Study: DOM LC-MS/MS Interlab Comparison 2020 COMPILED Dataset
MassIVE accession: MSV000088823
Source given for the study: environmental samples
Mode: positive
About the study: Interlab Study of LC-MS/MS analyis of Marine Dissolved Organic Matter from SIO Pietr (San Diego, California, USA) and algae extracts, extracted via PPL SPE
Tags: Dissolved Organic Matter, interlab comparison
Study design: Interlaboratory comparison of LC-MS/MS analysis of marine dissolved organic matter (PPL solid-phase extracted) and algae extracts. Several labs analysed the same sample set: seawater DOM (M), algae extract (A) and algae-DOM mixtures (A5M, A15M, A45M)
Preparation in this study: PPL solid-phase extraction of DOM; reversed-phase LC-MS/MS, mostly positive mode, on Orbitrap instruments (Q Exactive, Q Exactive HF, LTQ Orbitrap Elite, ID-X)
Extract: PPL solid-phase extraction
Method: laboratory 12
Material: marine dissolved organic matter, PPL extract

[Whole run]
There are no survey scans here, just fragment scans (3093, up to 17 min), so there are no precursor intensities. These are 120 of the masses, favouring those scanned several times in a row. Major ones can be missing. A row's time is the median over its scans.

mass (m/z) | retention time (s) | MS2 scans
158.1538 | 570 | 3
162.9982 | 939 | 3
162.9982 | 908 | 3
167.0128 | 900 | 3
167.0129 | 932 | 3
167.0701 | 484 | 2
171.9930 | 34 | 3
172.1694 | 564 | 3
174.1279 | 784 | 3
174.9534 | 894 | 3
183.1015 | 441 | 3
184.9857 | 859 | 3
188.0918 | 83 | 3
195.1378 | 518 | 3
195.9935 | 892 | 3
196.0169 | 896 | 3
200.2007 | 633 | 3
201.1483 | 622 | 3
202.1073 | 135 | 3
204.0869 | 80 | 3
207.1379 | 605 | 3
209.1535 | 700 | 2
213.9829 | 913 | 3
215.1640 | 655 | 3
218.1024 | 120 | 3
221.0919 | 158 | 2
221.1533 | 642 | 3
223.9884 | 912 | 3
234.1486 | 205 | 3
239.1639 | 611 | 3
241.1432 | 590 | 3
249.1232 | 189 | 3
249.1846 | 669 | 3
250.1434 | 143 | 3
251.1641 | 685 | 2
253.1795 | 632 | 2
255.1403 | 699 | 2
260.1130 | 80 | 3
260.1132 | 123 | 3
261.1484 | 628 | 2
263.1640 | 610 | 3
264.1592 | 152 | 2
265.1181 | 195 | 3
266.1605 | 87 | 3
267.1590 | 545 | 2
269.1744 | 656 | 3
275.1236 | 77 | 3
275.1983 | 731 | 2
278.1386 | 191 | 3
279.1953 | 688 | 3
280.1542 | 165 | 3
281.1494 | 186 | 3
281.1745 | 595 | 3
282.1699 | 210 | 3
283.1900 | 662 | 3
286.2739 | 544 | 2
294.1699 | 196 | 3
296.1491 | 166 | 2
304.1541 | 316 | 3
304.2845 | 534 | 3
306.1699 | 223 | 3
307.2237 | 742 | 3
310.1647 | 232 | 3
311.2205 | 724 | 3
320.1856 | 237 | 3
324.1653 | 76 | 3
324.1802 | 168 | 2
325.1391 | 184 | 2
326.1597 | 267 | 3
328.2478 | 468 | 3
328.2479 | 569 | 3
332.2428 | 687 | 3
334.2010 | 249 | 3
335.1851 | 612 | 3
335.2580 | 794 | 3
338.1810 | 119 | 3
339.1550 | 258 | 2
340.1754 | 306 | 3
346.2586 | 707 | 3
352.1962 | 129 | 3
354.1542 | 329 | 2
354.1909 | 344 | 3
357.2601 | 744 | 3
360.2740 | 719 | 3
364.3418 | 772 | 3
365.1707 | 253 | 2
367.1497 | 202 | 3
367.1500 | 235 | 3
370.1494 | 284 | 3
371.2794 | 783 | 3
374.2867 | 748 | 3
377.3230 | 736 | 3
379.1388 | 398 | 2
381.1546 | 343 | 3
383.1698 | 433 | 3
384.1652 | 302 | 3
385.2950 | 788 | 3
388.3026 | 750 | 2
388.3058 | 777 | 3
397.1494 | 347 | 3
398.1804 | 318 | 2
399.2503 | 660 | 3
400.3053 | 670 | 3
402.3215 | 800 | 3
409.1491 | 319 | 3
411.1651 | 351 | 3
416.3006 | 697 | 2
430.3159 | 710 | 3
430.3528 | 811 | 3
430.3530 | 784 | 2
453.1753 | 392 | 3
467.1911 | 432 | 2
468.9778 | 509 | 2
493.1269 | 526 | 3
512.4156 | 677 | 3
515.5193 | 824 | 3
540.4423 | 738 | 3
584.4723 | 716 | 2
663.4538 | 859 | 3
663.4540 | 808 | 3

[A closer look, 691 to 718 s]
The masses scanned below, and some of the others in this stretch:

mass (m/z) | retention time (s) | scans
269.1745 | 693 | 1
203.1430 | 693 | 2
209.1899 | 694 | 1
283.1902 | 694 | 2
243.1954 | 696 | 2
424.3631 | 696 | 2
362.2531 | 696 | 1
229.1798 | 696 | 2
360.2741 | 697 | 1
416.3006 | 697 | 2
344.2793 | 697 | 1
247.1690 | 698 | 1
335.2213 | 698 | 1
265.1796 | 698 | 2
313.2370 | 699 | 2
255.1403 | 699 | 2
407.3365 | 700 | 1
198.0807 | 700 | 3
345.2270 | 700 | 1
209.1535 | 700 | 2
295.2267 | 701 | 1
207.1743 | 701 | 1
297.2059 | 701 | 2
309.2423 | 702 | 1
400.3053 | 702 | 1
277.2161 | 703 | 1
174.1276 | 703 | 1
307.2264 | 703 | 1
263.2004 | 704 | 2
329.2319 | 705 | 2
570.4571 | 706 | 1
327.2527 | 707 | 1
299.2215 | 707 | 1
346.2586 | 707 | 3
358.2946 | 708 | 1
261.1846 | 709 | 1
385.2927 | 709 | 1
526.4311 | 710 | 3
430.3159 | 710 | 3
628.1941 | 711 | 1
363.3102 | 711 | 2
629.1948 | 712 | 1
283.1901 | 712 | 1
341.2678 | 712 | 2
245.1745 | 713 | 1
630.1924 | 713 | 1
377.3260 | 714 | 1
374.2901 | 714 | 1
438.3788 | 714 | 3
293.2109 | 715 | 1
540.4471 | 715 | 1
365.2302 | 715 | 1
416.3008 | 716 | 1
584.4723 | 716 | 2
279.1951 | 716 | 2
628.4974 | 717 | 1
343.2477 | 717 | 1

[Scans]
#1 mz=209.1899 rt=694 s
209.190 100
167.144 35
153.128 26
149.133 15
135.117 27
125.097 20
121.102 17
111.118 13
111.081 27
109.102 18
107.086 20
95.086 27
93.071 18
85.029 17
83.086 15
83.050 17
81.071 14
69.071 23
Ion formula C14H25O+; adduct and structure open.
Annotated peaks:
- 69.071: C5H9+
- 81.071: C6H9+
- 83.050: C5H7O+
- 83.086: C6H11+
- 93.071: C7H9+
- 95.086: C7H11+
- 107.086: C8H11+
- 109.102: C8H13+
- 111.081: C7H11O+ loss of C7H14
- 111.118: C8H15+ loss of C6H10O
- 125.097: C8H13O+ loss of C6H12
- 135.117: C10H15+ loss of C4H10O
- 149.133: C11H17+ loss of C3H8O
- 153.128: C10H17O+ loss of C4H8
- 167.144: C11H19O+ loss of C3H6
- 209.190: C14H25O+ precursor

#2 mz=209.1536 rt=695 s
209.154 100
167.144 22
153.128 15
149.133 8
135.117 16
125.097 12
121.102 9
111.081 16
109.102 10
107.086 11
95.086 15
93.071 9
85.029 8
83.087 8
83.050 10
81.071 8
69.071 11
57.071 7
Ion formula C13H21O2+; adduct and structure open.
Annotated peaks:
- 57.071: C4H9+
- 69.071: C5H9+
- 81.071: C6H9+
- 83.050: C5H7O+
- 83.087: C6H11+
- 85.029: C4H5O2+
- 93.071: C7H9+
- 95.086: C7H11+
- 107.086: C8H11+
- 109.102: C8H13+
- 111.081: C7H11O+ loss of C6H10O
- 125.097: C8H13O+ loss of C5H8O
- 135.117: C10H15+ loss of C3H6O2
- 149.133: C11H17+ loss of C2H4O2
- 153.128: C10H17O+ loss of C3H4O
- 167.144: C11H19O+ loss of C2H2O
- 209.154: C13H21O2+ precursor

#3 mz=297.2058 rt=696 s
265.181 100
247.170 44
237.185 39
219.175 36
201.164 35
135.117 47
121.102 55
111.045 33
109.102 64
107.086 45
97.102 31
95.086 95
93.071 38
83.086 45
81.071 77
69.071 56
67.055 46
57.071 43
Ion formula C17H29O4+; adduct and structure open.
Annotated peaks:
- 57.071: C4H9+
- 67.055: C5H7+
- 69.071: C5H9+
- 81.071: C6H9+
- 83.086: C6H11+
- 93.071: C7H9+
- 95.086: C7H11+
- 97.102: C7H13+
- 107.086: C8H11+
- 109.102: C8H13+
- 111.045: C6H7O2+
- 135.117: C10H15+
- 201.164: C15H21+
- 219.175: C15H23O+ loss of C2H6O3
- 237.185: C15H25O2+ loss of C2H4O2
- 247.170: C16H23O2+
- 265.181: C16H25O3+ loss of CH4O

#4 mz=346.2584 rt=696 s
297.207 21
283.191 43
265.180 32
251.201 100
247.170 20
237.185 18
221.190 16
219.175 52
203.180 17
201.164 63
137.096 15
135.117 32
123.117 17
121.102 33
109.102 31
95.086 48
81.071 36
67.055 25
Ion C18H36NO5+, likely [M+NH4]+ of C18H32O5; structure open.
Annotated peaks:
- 67.055: C5H7+
- 81.071: C6H9+
- 95.086: C7H11+
- 109.102: C8H13+
- 123.117: C9H15+
- 135.117: C10H15+
- 137.096: C9H13O+
- 201.164: C15H21+
- 203.180: C15H23+
- 219.175: C15H23O+
- 221.190: C15H25O+
- 237.185: C15H25O2+
- 247.170: C16H23O2+
- 251.201: C16H27O2+
- 265.180: C16H25O3+
- 283.191: C16H27O4+
- 297.207: C17H29O4+

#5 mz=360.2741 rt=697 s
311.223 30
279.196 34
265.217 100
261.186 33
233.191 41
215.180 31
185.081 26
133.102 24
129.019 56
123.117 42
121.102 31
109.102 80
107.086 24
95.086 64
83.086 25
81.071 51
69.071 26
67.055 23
Ion C19H38NO5+, likely [M+NH4]+ of C19H34O5; structure open.
Annotated peaks:
- 67.055: C5H7+
- 69.071: C5H9+
- 81.071: C6H9+
- 83.086: C6H11+
- 95.086: C7H11+
- 107.086: C8H11+
- 109.102: C8H13+
- 123.117: C9H15+
- 129.019: C5H5O4+
- 185.081: C9H13O4+
- 215.180: C16H23+
- 233.191: C16H25O+
- 261.186: C17H25O2+
- 265.217: C17H29O2+
- 279.196: C17H27O3+
- 311.223: C18H31O4+

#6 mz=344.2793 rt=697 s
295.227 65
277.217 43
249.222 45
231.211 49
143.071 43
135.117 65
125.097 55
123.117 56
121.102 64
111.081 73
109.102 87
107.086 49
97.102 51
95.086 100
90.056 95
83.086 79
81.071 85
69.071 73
Ion formula C19H38NO4+; adduct and structure open.
Annotated peaks:
- 69.071: C5H9+
- 81.071: C6H9+
- 83.086: C6H11+
- 95.086: C7H11+
- 97.102: C7H13+
- 107.086: C8H11+
- 109.102: C8H13+
- 111.081: C7H11O+
- 123.117: C9H15+
- 125.097: C8H13O+
- 135.117: C10H15+
- 143.071: C7H11O3+
- 231.211: C17H27+
- 249.222: C17H29O+
- 277.217: C18H29O2+
- 295.227: C18H31O3+

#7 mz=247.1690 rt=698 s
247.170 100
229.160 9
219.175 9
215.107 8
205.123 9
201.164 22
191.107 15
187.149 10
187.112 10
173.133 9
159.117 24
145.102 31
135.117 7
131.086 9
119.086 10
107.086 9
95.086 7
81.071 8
Ion formula C16H23O2+; adduct and structure open.
Annotated peaks:
- 81.071: C6H9+
- 95.086: C7H11+
- 107.086: C8H11+
- 119.086: C9H11+
- 131.086: C10H11+
- 135.117: C10H15+
- 159.117: C12H15+ loss of C4H8O2
- 173.133: C13H17+ loss of C3H6O2
- 187.112: C13H15O+ loss of C3H8O
- 187.149: C14H19+ loss of C2H4O2
- 191.107: C12H15O2+ loss of C4H8
- 201.164: C15H21+ loss of CH2O2
- 205.123: C13H17O2+ loss of C3H6
- 219.175: C15H23O+ loss of CO
- 229.160: C16H21O+ loss of H2O
- 247.170: C16H23O2+ precursor

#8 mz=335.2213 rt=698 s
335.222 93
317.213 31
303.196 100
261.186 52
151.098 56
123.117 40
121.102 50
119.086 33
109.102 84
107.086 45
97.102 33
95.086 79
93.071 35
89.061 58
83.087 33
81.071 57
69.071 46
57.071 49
Ion formula C20H31O4+; adduct and structure open.
Annotated peaks:
- 57.071: C4H9+
- 69.071: C5H9+
- 81.071: C6H9+
- 83.087: C6H11+
- 93.071: C7H9+
- 95.086: C7H11+
- 97.102: C7H13+
- 107.086: C8H11+
- 109.102: C8H13+
- 119.086: C9H11+
- 123.117: C9H15+
- 151.098: C6H15O4+
- 261.186: C17H25O2+ loss of C3H6O2
- 303.196: C19H27O3+ loss of CH4O
- 317.213: C20H29O3+ loss of H2O
- 335.222: C20H31O4+ precursor

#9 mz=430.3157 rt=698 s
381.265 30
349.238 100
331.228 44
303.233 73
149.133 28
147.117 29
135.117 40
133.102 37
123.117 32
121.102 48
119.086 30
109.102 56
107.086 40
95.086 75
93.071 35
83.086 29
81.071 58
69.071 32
Candidate ion formulas, none certain: C23H44NO6+ 0.82. If C23H44NO6+: assigned ions: 381.265 C22H37O5+, 349.238 C21H33O4+, 331.228 C21H31O3+, 303.233 C20H31O2+, 149.133 C11H17+, 147.117 C11H15+, 135.117 C10H15+, 123.117 C9H15+, 119.086 C9H11+, 109.102 C8H13+, 107.086 C8H11+, 95.086 C7H11+, 93.071 C7H9+, 83.086 C6H11+, 81.071 C6H9+, 69.071 C5H9+.

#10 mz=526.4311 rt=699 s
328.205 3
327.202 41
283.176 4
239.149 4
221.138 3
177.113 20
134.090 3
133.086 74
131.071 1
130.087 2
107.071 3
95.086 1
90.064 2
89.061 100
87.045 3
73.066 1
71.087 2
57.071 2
Ion C27H60NO8+, likely [M+NH4]+ of C27H56O8; structure open. Class: Organooxygen compounds.
Annotated peaks:
- 327.202: C14H31O8+
Candidates for C27H56O8 [M+NH4]+, with the chance of each:
- CCCCCCCCCCCCCOCCOCCOCCOCCOCCOCCOCCO: 0.19
- CCCCCCCCCCCC(C)OCCOCCOCCOCCOCCOCCOCCO (in silico): 0.10
- none of these: 0.71

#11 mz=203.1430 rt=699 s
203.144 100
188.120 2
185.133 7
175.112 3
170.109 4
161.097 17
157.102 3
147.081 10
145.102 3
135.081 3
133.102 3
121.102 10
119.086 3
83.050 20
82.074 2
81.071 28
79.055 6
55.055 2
Ion formula C14H19O+; adduct and structure open.
Annotated peaks:
- 55.055: C4H7+
- 79.055: C6H7+
- 81.071: C6H9+
- 83.050: C5H7O+
- 119.086: C9H11+ loss of C5H8O
- 147.081: C10H11O+ loss of C4H8
- 157.102: C12H13+ loss of C2H6O
- 161.097: C11H13O+ loss of C3H6
- 170.109: C13H14+•
- 175.112: C12H15O+ loss of C2H4
- 185.133: C14H17+ loss of H2O
- 203.144: C14H19O+ precursor

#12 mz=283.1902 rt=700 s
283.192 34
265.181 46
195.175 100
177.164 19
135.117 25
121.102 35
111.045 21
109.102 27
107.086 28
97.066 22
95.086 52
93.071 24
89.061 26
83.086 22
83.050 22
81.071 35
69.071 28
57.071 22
Ion formula C16H27O4+; adduct and structure open.
Annotated peaks:
- 57.071: C4H9+
- 69.071: C5H9+
- 81.071: C6H9+
- 83.050: C5H7O+
- 83.086: C6H11+
- 93.071: C7H9+
- 95.086: C7H11+
- 97.066: C6H9O+
- 107.086: C8H11+
- 109.102: C8H13+
- 111.045: C6H7O2+
- 135.117: C10H15+
- 177.164: C13H21+
- 195.175: C13H23O+ loss of C3H4O3
- 265.181: C16H25O3+ loss of H2O
- 283.192: C16H27O4+ precursor

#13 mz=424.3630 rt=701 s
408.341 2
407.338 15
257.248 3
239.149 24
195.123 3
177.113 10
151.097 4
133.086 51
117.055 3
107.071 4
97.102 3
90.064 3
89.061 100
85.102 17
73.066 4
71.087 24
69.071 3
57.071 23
Laureth-5, CCCCCCCCCCCCOCCOCCOCCOCCOCCO or a close isomer (C22H46O6, [M+NH4]+). Class: Organooxygen compounds.
Annotated peaks:
- 57.071: C4H9+
- 71.087: C5H11+
- 73.066: C4H9O+
- 85.102: C6H13+
- 151.097: C6H15O4+
- 239.149: C10H23O6+
- 407.338: C22H47O6+ loss of NH3
Candidates for C22H46O6 [M+NH4]+, with the chance of each:
- Laureth-5, CCCCCCCCCCCCOCCOCCOCCOCCOCCO: 0.40
- none of these: 0.60

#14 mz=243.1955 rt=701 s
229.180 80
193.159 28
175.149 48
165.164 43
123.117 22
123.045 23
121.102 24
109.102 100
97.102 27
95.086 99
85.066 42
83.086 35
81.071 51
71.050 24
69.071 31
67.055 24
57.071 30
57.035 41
Ion C14H27O3+, likely [M+H]+ of C14H26O3; structure open.
Annotated peaks:
- 57.035: C3H5O+
- 57.071: C4H9+
- 67.055: C5H7+
- 69.071: C5H9+
- 71.050: C4H7O+
- 81.071: C6H9+
- 83.086: C6H11+
- 85.066: C5H9O+
- 95.086: C7H11+
- 97.102: C7H13+
- 109.102: C8H13+
- 123.117: C9H15+
- 165.164: C12H21+ loss of C2H6O3
- 175.149: C13H19+
- 193.159: C13H21O+
- 229.180: C13H25O3+ loss of CH2
Candidates for C14H26O3 [M+H]+, with the chance of each:
- methyl 8-oxotridecanoate, CCCCCC(=O)CCCCCCC(=O)OC: 0.09
- methyl 12-oxotridecanoate, COC(=O)CCCCCCCCCCC(C)=O: 0.04
- methyl 9-oxotridecanoate, CCCCC(=O)CCCCCCCC(=O)OC: 0.04
- none of these: 0.83

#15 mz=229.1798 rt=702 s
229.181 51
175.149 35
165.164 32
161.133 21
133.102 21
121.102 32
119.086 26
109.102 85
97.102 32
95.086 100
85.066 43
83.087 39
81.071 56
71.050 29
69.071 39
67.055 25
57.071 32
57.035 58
Ion formula C13H25O3+; adduct and structure open.
Annotated peaks:
- 57.035: C3H5O+
- 57.071: C4H9+
- 67.055: C5H7+
- 69.071: C5H9+
- 71.050: C4H7O+
- 81.071: C6H9+
- 83.087: C6H11+
- 85.066: C5H9O+
- 95.086: C7H11+
- 97.102: C7H13+
- 109.102: C8H13+
- 119.086: C9H11+
- 161.133: C12H17+
- 165.164: C12H21+ loss of CH2O2 + H2O
- 175.149: C13H19+ loss of 3 H2O
- 229.181: C13H25O3+ precursor

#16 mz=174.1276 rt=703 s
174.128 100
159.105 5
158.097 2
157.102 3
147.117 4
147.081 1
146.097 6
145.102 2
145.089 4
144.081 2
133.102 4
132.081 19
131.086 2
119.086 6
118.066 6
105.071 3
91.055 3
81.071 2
Ion C12H16N+, likely [M+H]+ of C12H15N; structure open.
Annotated peaks:
- 81.071: C6H9+ loss of C6H7N
- 91.055: C7H7+ loss of C5H9N
- 105.071: C8H9+ loss of C4H7N
- 118.066: C8H8N+ loss of C4H8
- 119.086: C9H11+ loss of C3H5N
- 131.086: C10H11+ loss of C2H5N
- 132.081: C9H10N+ loss of C3H6
- 144.081: C10H10N+ loss of C2H6
- 146.097: C10H12N+ loss of C2H4
- 147.117: C11H15+ loss of HCN
- 157.102: C12H13+ loss of NH3
- 158.097: C11H12N+ loss of CH4
- 159.105: C11H13N+•
- 174.128: C12H16N+ precursor
Candidates for C12H15N [M+H]+, with the chance of each:
- 2,2,4-Trimethyl-1,2-dihydroquinoline, CC1=CC(C)(C)Nc2ccccc21: 0.45
- C=C(C)C1CC=C(C)C(=CC#N)C1: 0.05
- none of these: 0.50

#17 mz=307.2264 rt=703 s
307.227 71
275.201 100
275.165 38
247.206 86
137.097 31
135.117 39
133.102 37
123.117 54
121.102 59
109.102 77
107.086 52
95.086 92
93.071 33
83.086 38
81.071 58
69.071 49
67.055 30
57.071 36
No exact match. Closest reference: FA 18:2;O3 ([M+H-2H2O]+ 293.2111), shifted by +14.0157 (+CH2). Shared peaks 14, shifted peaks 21. Ion formula C19H31O3+. Likely change: one more CH2 (methylated form or homolog). The scaffold is a hypothesis.
Annotated peaks:
- 67.055: C5H7+
- 69.071: C5H9+
- 81.071: C6H9+
- 83.086: C6H11+
- 93.071: C7H9+
- 95.086: C7H11+
- 107.086: C8H11+
- 109.102: C8H13+
- 123.117: C9H15+
- 135.117: C10H15+
- 137.097: C9H13O+
- 247.206: C17H27O+ loss of C2H4O2
- 275.201: C18H27O2+ loss of CH4O
- 307.227: C19H31O3+ precursor

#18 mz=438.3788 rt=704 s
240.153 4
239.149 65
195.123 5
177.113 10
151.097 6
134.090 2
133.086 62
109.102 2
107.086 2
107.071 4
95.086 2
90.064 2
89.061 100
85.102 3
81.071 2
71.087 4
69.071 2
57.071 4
Ion C23H52NO6+, likely [M+NH4]+ of C23H48O6; structure open. Class: Organooxygen compounds.
Annotated peaks:
- 57.071: C4H9+
- 107.071: C4H11O3+
- 151.097: C6H15O4+
- 195.123: C8H19O5+
- 239.149: C10H23O6+
Candidates for C23H48O6 [M+NH4]+, with the chance of each:
- 2-[2-[2-[2-(2-tridecoxyethoxy)ethoxy]ethoxy]ethoxy]ethanol, CCCCCCCCCCCCCOCCOCCOCCOCCOCCO: 0.22
- CCCCCCCCCCCC(C)OCCOCCOCCOCCOCCO (in silico): 0.05
- none of these: 0.73

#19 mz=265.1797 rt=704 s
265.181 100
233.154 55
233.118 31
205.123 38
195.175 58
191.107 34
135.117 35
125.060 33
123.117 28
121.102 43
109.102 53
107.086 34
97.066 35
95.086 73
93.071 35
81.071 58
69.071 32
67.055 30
Ion formula C16H25O3+; adduct and structure open.
Annotated peaks:
- 67.055: C5H7+
- 69.071: C5H9+
- 81.071: C6H9+
- 93.071: C7H9+
- 95.086: C7H11+
- 97.066: C6H9O+
- 107.086: C8H11+
- 109.102: C8H13+
- 123.117: C9H15+
- 125.060: C7H9O2+
- 135.117: C10H15+
- 191.107: C12H15O2+ loss of C4H10O
- 195.175: C13H23O+ loss of C3H2O2
- 205.123: C13H17O2+ loss of C3H8O
- 233.154: C15H21O2+ loss of CH4O
- 265.181: C16H25O3+ precursor

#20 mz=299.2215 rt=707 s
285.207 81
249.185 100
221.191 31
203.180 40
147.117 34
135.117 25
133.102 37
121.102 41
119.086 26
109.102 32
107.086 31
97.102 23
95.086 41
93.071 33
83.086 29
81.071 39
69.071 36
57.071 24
A weak lead: FA 16:2;O2 methyl ester, C17H30O4, [M+H]+.
Annotated peaks:
- 57.071: C4H9+
- 69.071: C5H9+
- 81.071: C6H9+
- 83.086: C6H11+
- 93.071: C7H9+
- 95.086: C7H11+
- 97.102: C7H13+
- 107.086: C8H11+
- 109.102: C8H13+
- 119.086: C9H11+
- 135.117: C10H15+
- 147.117: C11H15+
- 203.180: C15H23+
- 221.191: C15H25O+ loss of C2H6O3
- 249.185: C16H25O2+
- 285.207: C16H29O4+ loss of CH2

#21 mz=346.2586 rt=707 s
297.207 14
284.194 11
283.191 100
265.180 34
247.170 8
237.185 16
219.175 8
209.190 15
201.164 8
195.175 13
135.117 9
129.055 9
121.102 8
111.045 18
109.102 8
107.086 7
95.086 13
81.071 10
Ion C18H36NO5+, likely [M+NH4]+ of C18H32O5; structure open.
Annotated peaks:
- 81.071: C6H9+
- 95.086: C7H11+
- 107.086: C8H11+
- 109.102: C8H13+
- 111.045: C6H7O2+
- 129.055: C6H9O3+
- 135.117: C10H15+
- 195.175: C13H23O+
- 201.164: C15H21+
- 209.190: C14H25O+
- 219.175: C15H23O+
- 237.185: C15H25O2+
- 247.170: C16H23O2+
- 265.180: C16H25O3+
- 283.191: C16H27O4+
- 297.207: C17H29O4+

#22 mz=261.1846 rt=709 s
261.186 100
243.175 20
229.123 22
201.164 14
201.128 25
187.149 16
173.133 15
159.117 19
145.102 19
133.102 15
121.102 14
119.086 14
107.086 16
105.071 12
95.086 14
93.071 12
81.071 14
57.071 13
Ion formula C17H25O2+; adduct and structure open.
Annotated peaks:
- 57.071: C4H9+
- 81.071: C6H9+
- 93.071: C7H9+
- 95.086: C7H11+
- 105.071: C8H9+
- 107.086: C8H11+
- 119.086: C9H11+
- 159.117: C12H15+
- 173.133: C13H17+ loss of C4H8O2
- 187.149: C14H19+ loss of C3H6O2
- 201.128: C14H17O+ loss of C3H8O
- 201.164: C15H21+ loss of C2H4O2
- 243.175: C17H23O+ loss of H2O
- 261.186: C17H25O2+ precursor

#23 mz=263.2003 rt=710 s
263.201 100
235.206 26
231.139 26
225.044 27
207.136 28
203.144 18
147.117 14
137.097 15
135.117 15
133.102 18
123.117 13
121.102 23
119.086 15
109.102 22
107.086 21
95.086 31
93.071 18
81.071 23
Elutes with scan 20, and the two masses fit one molecule, C17H30O4, as [M+H]+ there and [M+H-2H2O]+ here. The ion is then C17H27O2+.
Annotated peaks:
- 81.071: C6H9+
- 93.071: C7H9+
- 95.086: C7H11+
- 107.086: C8H11+
- 109.102: C8H13+
- 119.086: C9H11+
- 123.117: C9H15+
- 135.117: C10H15+
- 137.097: C9H13O+
- 147.117: C11H15+
- 203.144: C14H19O+ loss of C3H8O
- 235.206: C16H27O+ loss of CO
- 263.201: C17H27O2+ precursor

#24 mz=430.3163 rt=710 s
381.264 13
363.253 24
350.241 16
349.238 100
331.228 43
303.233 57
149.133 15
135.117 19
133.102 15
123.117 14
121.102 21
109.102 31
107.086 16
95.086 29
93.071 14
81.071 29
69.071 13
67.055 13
Ion C23H44NO6+, likely [M+NH4]+ of C23H40O6; structure open.
Annotated peaks:
- 67.055: C5H7+
- 69.071: C5H9+
- 81.071: C6H9+
- 93.071: C7H9+
- 95.086: C7H11+
- 107.086: C8H11+
- 109.102: C8H13+
- 123.117: C9H15+
- 135.117: C10H15+
- 149.133: C11H17+
- 303.233: C20H31O2+
- 331.228: C21H31O3+
- 349.238: C21H33O4+
- 363.253: C22H35O4+
- 381.264: C22H37O5+

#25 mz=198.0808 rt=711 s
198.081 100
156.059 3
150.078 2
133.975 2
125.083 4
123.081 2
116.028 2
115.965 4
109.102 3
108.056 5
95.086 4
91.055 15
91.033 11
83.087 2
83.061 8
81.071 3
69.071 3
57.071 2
Ion formula C7H12N5S+; adduct and structure open. Class: Triazines.
Annotated peaks:
- 57.071: C4H9+
- 83.061: C4H7N2+
- 91.033: C2H7N2S+
- 108.056: C5H6N3+ loss of C2H6N2S
- 116.028: C3H6N3S+ loss of C4H6N2
- 125.083: C5H9N4+ loss of C2H3NS
- 150.078: C6H8N5+ loss of CH4S
- 156.059: C6H10N3S+ loss of CH2N2
- 198.081: C7H12N5S+ precursor

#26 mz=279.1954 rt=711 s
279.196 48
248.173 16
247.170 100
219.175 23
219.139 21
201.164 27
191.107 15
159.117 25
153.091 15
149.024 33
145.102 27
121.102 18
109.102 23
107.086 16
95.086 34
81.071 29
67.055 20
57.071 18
Ion formula C17H27O3+; adduct and structure open.
Annotated peaks:
- 57.071: C4H9+
- 67.055: C5H7+
- 81.071: C6H9+
- 95.086: C7H11+
- 107.086: C8H11+
- 109.102: C8H13+
- 153.091: C9H13O2+
- 159.117: C12H15+
- 191.107: C12H15O2+ loss of C5H12O
- 201.164: C15H21+ loss of C2H6O3
- 219.139: C14H19O2+ loss of C3H8O
- 219.175: C15H23O+ loss of C2H4O2
- 247.170: C16H23O2+ loss of CH4O
- 279.196: C17H27O3+ precursor

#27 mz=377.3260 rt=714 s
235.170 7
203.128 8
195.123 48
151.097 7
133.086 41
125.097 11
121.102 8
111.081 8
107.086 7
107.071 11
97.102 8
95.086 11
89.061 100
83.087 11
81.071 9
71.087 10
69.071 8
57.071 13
Ion C21H45O5+, likely [M+H]+ of C21H44O5; structure open. Class: Organooxygen compounds.
Annotated peaks:
- 57.071: C4H9+
- 69.071: C5H9+
- 71.087: C5H11+
- 81.071: C6H9+
- 83.087: C6H11+
- 95.086: C7H11+
- 97.102: C7H13+
- 107.071: C4H11O3+
- 107.086: C8H11+
- 111.081: C7H11O+
- 125.097: C8H13O+
- 151.097: C6H15O4+
- 195.123: C8H19O5+
- 203.128: C10H19O4+
Candidates for C21H44O5 [M+H]+, with the chance of each:
- 2-[2-[2-(2-tridecoxyethoxy)ethoxy]ethoxy]ethanol, CCCCCCCCCCCCCOCCOCCOCCOCCO: 0.59
- none of these: 0.41

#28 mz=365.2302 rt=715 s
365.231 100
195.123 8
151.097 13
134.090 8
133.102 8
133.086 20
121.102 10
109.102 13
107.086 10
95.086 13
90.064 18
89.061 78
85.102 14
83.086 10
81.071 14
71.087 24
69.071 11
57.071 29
Ion C19H34NaO5+, likely [M+Na]+ of C19H34O5; structure open. This ion alone may not settle the call.
Annotated peaks:
- 57.071: C4H9+
- 69.071: C5H9+
- 71.087: C5H11+
- 81.071: C6H9+
- 83.086: C6H11+
- 85.102: C6H13+
- 95.086: C7H11+
- 107.086: C8H11+
- 109.102: C8H13+
- 151.097: C6H15O4+
- 195.123: C8H19O5+
- 365.231: C19H34NaO5+ precursor

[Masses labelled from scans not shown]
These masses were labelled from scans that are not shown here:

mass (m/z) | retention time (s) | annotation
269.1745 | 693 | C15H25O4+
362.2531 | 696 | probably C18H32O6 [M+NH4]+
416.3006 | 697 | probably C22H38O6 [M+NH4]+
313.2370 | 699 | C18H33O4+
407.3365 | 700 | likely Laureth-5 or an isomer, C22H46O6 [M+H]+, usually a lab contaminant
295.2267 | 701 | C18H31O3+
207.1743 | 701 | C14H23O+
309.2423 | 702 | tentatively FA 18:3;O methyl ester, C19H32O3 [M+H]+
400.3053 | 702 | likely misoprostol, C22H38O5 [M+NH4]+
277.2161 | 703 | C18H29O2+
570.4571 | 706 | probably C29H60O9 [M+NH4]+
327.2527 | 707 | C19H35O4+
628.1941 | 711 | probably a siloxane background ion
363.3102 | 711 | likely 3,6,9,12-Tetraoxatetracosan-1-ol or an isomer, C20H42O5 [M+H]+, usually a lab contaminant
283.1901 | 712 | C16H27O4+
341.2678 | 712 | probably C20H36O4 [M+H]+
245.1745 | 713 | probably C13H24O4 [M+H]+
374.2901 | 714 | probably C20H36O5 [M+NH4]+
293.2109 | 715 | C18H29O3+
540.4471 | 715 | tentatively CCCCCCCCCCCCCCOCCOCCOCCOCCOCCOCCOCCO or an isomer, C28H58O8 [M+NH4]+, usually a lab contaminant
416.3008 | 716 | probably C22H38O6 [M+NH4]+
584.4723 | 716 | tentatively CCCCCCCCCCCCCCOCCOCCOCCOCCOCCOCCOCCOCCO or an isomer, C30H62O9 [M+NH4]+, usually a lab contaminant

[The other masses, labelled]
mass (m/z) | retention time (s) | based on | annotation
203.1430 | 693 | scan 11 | C14H19O+
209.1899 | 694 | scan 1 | C14H25O+
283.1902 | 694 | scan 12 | C16H27O4+
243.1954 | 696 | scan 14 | probably C14H26O3 [M+H]+
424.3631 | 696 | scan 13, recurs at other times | Laureth-5 or an isomer, C22H46O6 [M+NH4]+, usually a lab contaminant (perhaps background, or a peak's tail)
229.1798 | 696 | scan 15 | C13H25O3+
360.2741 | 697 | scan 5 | probably C19H34O5 [M+NH4]+
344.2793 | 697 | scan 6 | C19H38NO4+
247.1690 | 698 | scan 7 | C16H23O2+
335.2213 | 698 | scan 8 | C20H31O4+
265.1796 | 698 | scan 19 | C16H25O3+
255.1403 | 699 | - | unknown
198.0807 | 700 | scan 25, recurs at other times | C7H12N5S+ (perhaps background, or a peak's tail)
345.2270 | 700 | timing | probably [M+H]+ of the molecule that gives 362.2531 (C18H32O6)
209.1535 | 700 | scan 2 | C13H21O2+
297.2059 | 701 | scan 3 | C17H29O4+
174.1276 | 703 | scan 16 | probably C12H15N [M+H]+
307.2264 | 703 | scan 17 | C19H31O3+
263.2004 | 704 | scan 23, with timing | probably [M+H-2H2O]+ of the molecule that gives 299.2215 (tentatively FA 16:2;O2 methyl ester)
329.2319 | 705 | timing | probably [M+H]+ of the molecule that gives 346.2586 (C18H32O5)
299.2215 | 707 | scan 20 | tentatively FA 16:2;O2 methyl ester, C17H30O4 [M+H]+
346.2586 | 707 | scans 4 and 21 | probably C18H32O5 [M+NH4]+
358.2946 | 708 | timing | probably [M+NH4]+ of the molecule that gives 341.2678 (C20H36O4)
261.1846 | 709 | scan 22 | C17H25O2+
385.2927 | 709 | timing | probably [M+Na]+ of the molecule that gives 363.3102 (likely 3,6,9,12-Tetraoxatetracosan-1-ol or an isomer), usually a lab contaminant
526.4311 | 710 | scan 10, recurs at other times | probably C27H56O8 [M+NH4]+ (perhaps background, or a peak's tail)
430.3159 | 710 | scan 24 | probably C23H40O6 [M+NH4]+
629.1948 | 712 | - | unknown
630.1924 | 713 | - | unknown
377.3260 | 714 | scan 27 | probably C21H44O5 [M+H]+
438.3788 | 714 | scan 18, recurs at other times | probably C23H48O6 [M+NH4]+ (perhaps background, or a peak's tail)
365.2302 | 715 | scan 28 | probably C19H34O5 [M+Na]+
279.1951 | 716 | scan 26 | C17H27O3+
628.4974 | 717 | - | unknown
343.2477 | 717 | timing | probably [M+H]+ of the molecule that gives 365.2302 (C19H34O5)

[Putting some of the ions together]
- At 696 s, 2 masses probably come from one molecule, C18H32O6: 362.2531 [M+NH4]+ and 345.2270 [M+H]+.
- At 707 s, 2 masses probably come from one molecule, tentatively FA 16:2;O2 methyl ester (C17H30O4): 299.2215 [M+H]+ and 263.2004 [M+H-2H2O]+.
- At 707 s, 2 masses probably come from one molecule, C18H32O5: 346.2586 [M+NH4]+ and 329.2319 [M+H]+.
- At 711 s, 2 masses probably come from one molecule, likely 3,6,9,12-Tetraoxatetracosan-1-ol or an isomer (C20H42O5), usually a lab contaminant: 363.3102 [M+H]+ and 385.2927 [M+Na]+.
- At 712 s, 2 masses probably come from one molecule, C20H36O4: 341.2678 [M+H]+ and 358.2946 [M+NH4]+.
- At 715 s, 2 masses probably come from one molecule, C19H34O5: 365.2302 [M+Na]+ and 343.2477 [M+H]+.